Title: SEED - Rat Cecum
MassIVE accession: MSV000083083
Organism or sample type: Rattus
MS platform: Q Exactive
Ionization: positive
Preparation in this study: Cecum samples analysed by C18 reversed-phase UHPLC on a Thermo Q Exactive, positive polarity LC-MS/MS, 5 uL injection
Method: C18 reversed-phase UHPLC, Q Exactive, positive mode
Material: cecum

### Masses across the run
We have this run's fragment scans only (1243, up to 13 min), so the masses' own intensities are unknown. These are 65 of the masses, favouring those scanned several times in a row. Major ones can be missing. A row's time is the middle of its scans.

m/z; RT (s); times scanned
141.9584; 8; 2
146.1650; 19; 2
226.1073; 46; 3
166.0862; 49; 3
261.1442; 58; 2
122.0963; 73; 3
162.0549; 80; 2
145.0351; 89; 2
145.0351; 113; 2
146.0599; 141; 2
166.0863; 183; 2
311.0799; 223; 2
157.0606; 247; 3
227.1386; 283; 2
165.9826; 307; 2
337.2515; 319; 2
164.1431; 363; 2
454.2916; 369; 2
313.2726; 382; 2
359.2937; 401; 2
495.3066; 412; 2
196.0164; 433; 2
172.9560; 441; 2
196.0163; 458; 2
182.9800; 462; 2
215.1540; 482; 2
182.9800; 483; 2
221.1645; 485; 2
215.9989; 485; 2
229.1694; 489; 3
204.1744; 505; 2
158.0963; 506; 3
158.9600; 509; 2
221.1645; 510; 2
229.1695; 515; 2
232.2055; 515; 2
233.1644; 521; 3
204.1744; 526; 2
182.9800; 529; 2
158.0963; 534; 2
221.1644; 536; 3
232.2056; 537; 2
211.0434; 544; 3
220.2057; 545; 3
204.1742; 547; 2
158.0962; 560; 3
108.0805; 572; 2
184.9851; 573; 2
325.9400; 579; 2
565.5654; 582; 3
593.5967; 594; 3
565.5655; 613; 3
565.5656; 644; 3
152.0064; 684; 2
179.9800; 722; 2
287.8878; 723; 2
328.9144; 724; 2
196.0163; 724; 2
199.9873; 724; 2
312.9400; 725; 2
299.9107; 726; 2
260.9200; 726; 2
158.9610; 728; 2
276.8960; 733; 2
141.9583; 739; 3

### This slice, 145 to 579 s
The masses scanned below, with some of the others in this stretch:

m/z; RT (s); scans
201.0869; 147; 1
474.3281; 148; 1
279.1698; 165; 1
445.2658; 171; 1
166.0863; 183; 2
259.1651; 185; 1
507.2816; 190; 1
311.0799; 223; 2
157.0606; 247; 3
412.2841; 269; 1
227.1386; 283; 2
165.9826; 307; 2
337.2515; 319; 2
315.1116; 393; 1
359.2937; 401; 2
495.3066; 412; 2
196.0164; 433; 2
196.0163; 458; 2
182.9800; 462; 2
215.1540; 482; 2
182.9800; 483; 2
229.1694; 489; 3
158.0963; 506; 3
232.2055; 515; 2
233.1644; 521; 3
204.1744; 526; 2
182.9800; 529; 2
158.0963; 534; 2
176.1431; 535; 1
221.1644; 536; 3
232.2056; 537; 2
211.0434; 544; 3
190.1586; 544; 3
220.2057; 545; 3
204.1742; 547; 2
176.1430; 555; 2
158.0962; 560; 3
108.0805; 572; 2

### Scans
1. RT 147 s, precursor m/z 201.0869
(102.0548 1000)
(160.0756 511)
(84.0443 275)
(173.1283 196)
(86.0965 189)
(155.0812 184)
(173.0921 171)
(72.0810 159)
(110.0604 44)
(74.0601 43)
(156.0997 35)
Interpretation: Ion formula C8H13N2O4+; adduct and structure open. (p = 1.00). Class: Carboxylic acids and derivatives.
Fragment ions:
- 72.0810 = C4H10N+
- 74.0601 = C3H8NO+
- 84.0443 = C4H6NO+
- 86.0965 = C5H12N+
- 102.0548 = C4H8NO2+
- 110.0604 = C6H8NO+
- 155.0812 = C7H11N2O2+
- 173.0921 = C7H13N2O3+

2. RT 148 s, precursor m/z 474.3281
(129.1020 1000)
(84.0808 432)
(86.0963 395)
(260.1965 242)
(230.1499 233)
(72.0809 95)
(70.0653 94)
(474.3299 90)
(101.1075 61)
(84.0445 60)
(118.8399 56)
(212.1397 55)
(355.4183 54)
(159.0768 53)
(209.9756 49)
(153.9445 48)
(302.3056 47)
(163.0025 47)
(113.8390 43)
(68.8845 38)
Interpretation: Ion C22H44N5O6+, likely [M+H]+ of C22H43N5O6; structure open. (p = 0.98). Class: Polypeptides.
Fragment ions:
- 70.0653 = C4H8N+
- 72.0809 = C4H10N+
- 84.0445 = C4H6NO+
- 84.0808 = C5H10N+
- 86.0963 = C5H12N+
- 101.1075 = C5H13N2+
- 129.1020 = C6H13N2O+
- 159.0768 = C6H11N2O3+
- 212.1397 = C10H18N3O2+
- 230.1499 = C10H20N3O3+
- 260.1965 = C12H26N3O3+
- 302.3056 = C18H40NO2+
- 474.3299 = C22H44N5O6+ precursor

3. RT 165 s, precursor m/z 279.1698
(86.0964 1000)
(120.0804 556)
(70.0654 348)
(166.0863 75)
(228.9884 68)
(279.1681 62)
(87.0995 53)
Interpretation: Putatively H-Leu-Phe-OH (C15H22N2O3, [M+H]+): CC(C)CC(N)C(=O)NC(Cc1ccccc1)C(=O)O Stereochemistry is not determined. (Organic acids and derivatives / Carboxylic acids and derivatives).
Fragment ions:
- 70.0654 = C4H8N+
- 86.0964 = C5H12N+
- 120.0804 = C8H10N+
- 166.0863 = C9H12NO2+
- 279.1681 = C15H23N2O3+ precursor

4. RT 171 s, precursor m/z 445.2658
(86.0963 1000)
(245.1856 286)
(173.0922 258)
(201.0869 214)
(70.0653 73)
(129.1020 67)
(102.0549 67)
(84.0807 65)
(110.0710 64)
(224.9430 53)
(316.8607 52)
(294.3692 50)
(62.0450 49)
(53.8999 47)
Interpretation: Ion C20H37N4O7+, likely [M+H]+ of C20H36N4O7; structure open. (p = 0.96). Class: Polypeptides.
Fragment ions:
- 70.0653 = C4H8N+
- 84.0807 = C5H10N+
- 86.0963 = C5H12N+
- 102.0549 = C4H8NO2+
- 110.0710 = C5H8N3+
- 129.1020 = C6H13N2O+
- 173.0922 = C7H13N2O3+
- 201.0869 = C8H13N2O4+
- 245.1856 = C12H25N2O3+

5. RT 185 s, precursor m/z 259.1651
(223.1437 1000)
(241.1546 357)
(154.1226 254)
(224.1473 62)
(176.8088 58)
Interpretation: Ion formula C12H23N2O4+; adduct and structure open. (p = 0.98).
Candidates for C12H22N2O4 [M+H]+, with the chance of each:
- 0.12 CN(C)C1=NC2C(CC(C(C)(C)O)C(O)C2O)O1
- 0.07 CCN=C1NC2C(CC(C(C)(C)O)C(O)C2O)O1
- 0.05 CCCN=C1NC2C(CC(C(C)O)C(O)C2O)O1
- 0.76 none of these
Fragment ions:
- 154.1226 = C9H16NO+
- 223.1437 = C12H19N2O2+
- 241.1546 = C12H21N2O3+

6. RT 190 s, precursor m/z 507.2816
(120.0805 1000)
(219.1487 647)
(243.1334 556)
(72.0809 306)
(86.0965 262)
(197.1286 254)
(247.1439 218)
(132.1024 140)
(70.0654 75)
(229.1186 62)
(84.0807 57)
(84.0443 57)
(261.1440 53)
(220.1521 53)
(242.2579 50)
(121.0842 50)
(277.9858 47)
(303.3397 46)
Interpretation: Ion C25H39N4O7+, likely [M+H]+ of C25H38N4O7; structure open. (p = 0.97).
Fragment ions:
- 70.0654 = C4H8N+
- 72.0809 = C4H10N+
- 84.0443 = C4H6NO+
- 84.0807 = C5H10N+
- 86.0965 = C5H12N+
- 120.0805 = C8H10N+
- 132.1024 = C6H14NO2+
- 197.1286 = C10H17N2O2+
- 219.1487 = C13H19N2O+
- 229.1186 = C10H17N2O4+
- 242.2579 = C14H32N3+
- 243.1334 = C11H19N2O4+
- 247.1439 = C14H19N2O2+
- 261.1440 = C11H21N2O5+

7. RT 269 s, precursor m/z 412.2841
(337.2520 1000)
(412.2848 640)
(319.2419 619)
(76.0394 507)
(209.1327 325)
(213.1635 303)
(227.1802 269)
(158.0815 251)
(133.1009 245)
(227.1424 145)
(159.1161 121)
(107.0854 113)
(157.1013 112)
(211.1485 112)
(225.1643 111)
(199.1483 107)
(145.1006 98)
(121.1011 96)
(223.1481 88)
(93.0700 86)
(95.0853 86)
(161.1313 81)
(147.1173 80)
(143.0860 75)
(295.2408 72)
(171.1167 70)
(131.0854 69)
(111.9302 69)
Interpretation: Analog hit: glycodeoxycholic acid | CC(CCC(=O)NCC(=O)O)C1CCC2C3CCC4CC(O)CCC4(C)C3CC(O)C12C | [M+H-2H2O]+ | delta -2.0157 | -H2. That gives C26H38NO3+. The link is tentative.
Fragment ions:
- 76.0394 = C2H6NO2+
- 93.0700 = C7H9+
- 95.0853 = C7H11+
- 107.0854 = C8H11+
- 121.1011 = C9H13+
- 131.0854 = C10H11+
- 133.1009 = C10H13+
- 143.0860 = C11H11+
- 145.1006 = C11H13+
- 147.1173 = C11H15+
- 157.1013 = C12H13+
- 158.0815 = C7H12NO3+
- 159.1161 = C12H15+
- 161.1313 = C12H17+
- 171.1167 = C13H15+
- 199.1483 = C15H19+
- 209.1327 = C16H17+
- 211.1485 = C16H19+
- 213.1635 = C16H21+
- 223.1481 = C17H19+
- 225.1643 = C17H21+
- 227.1424 = C16H19O+
- 227.1802 = C17H23+
- 319.2419 = C24H31+
- 337.2520 = C24H33O+
- 412.2848 = C26H38NO3+ precursor

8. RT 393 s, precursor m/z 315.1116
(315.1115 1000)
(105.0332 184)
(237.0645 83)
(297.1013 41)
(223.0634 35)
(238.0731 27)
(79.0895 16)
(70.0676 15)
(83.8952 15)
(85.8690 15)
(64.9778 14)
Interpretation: Ion C20H15N2O2+, likely [M+H]+ of C20H14N2O2; structure open. (p = 0.97). Class: Anthracenes.
Candidates for C20H14N2O2 [M+H]+, with the chance of each:
- 0.48 1-amino-4-anilinoanthracene-9,10-dione, Nc1ccc(Nc2ccccc2)c2c1C(=O)c1ccccc1C2=O
- 0.52 none of these
Fragment ions:
- 105.0332 = C7H5O+
- 223.0634 = C14H9NO2+•
- 237.0645 = C14H9N2O2+
- 238.0731 = C14H10N2O2+•
- 297.1013 = C20H13N2O+
- 315.1115 = C20H15N2O2+ precursor

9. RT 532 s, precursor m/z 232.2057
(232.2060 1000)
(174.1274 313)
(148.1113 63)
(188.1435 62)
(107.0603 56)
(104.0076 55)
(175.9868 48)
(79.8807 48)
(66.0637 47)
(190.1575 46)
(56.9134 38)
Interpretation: Ion formula C16H26N+; adduct and structure open. (p = 0.96).
Fragment ions:
- 148.1113 = C10H14N+
- 174.1274 = C12H16N+
- 188.1435 = C13H18N+
- 232.2060 = C16H26N+ precursor

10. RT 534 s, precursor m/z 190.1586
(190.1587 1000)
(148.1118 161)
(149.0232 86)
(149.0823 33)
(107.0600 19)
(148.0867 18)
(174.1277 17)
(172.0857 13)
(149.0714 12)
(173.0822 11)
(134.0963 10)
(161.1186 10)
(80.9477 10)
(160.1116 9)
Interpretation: Ion formula C13H20N+; adduct and structure open. (p = 1.00).
Candidates for C13H19N [M+H]+, with the chance of each:
- 0.04 3,3-dimethyl-6-propan-2-yl-1,2-dihydroindole, CC(C)c1ccc2c(c1)NCC2(C)C
- 0.04 2-methyl-8-propan-2-yl-1,2,3,4-tetrahydroquinoline, CC1CCc2cccc(C(C)C)c2N1
- 0.04 3,3-dimethyl-7-propan-2-yl-1,2-dihydroindole, CC(C)c1cccc2c1NCC2(C)C
- 0.88 none of these
Fragment ions:
- 134.0963 = C9H12N+
- 148.1118 = C10H14N+
- 160.1116 = C11H14N+
- 174.1277 = C12H16N+
- 190.1587 = C13H20N+ precursor

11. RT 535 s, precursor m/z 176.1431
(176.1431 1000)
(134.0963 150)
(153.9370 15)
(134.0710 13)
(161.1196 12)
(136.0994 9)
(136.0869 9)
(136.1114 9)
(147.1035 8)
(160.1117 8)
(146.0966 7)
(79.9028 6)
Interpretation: Ion formula C12H18N+; adduct and structure open. (p = 1.00).
Fragment ions:
- 134.0963 = C9H12N+
- 136.1114 = C9H14N+
- 146.0966 = C10H12N+
- 160.1117 = C11H14N+
- 176.1431 = C12H18N+ precursor

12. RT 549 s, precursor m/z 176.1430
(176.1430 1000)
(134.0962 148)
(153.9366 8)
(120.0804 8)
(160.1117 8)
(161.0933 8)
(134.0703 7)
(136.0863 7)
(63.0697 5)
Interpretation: Ion formula C12H18N+; adduct and structure open. (p = 1.00).
Fragment ions:
- 120.0804 = C8H10N+
- 134.0962 = C9H12N+
- 160.1117 = C11H14N+
- 176.1430 = C12H18N+ precursor

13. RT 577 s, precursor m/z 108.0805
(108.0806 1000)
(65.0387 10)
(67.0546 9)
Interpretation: Ion formula C7H10N+; adduct and structure open. (p = 1.00).
Fragment ions:
- 65.0387 = C5H5+
- 67.0546 = C5H7+
- 108.0806 = C7H10N+ precursor

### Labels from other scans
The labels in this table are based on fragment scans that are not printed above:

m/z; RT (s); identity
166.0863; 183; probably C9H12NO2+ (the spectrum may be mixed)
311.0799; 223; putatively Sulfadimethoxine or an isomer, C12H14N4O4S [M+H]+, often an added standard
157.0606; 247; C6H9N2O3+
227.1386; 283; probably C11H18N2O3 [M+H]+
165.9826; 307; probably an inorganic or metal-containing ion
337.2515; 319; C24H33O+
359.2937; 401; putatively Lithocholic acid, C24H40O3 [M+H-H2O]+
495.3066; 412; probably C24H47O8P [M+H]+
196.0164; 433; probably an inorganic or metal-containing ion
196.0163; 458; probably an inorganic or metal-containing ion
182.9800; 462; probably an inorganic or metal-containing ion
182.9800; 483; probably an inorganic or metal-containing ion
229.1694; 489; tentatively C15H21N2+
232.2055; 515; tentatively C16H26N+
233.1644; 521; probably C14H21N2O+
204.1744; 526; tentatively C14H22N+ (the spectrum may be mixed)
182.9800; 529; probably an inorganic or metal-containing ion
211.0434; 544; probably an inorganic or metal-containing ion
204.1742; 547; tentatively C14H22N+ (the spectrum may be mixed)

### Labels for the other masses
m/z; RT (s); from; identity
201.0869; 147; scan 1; C8H13N2O4+
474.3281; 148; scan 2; probably C22H43N5O6 [M+H]+
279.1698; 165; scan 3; putatively H-Leu-Phe-OH or an isomer, C15H22N2O3 [M+H]+
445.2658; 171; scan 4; probably C20H36N4O7 [M+H]+
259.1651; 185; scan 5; C12H23N2O4+
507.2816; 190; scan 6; probably C25H38N4O7 [M+H]+
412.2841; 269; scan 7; C26H38NO3+
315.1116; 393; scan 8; probably C20H14N2O2 [M+H]+
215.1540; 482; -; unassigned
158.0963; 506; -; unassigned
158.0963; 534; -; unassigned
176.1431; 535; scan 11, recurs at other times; C12H18N+ (perhaps background, or a peak's tail)
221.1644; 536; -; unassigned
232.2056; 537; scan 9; C16H26N+
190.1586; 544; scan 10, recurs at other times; C13H20N+ (perhaps background, or a peak's tail)
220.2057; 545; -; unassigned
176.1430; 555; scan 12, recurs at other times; C12H18N+ (perhaps background, or a peak's tail)
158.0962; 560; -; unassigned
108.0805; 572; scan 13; C7H10N+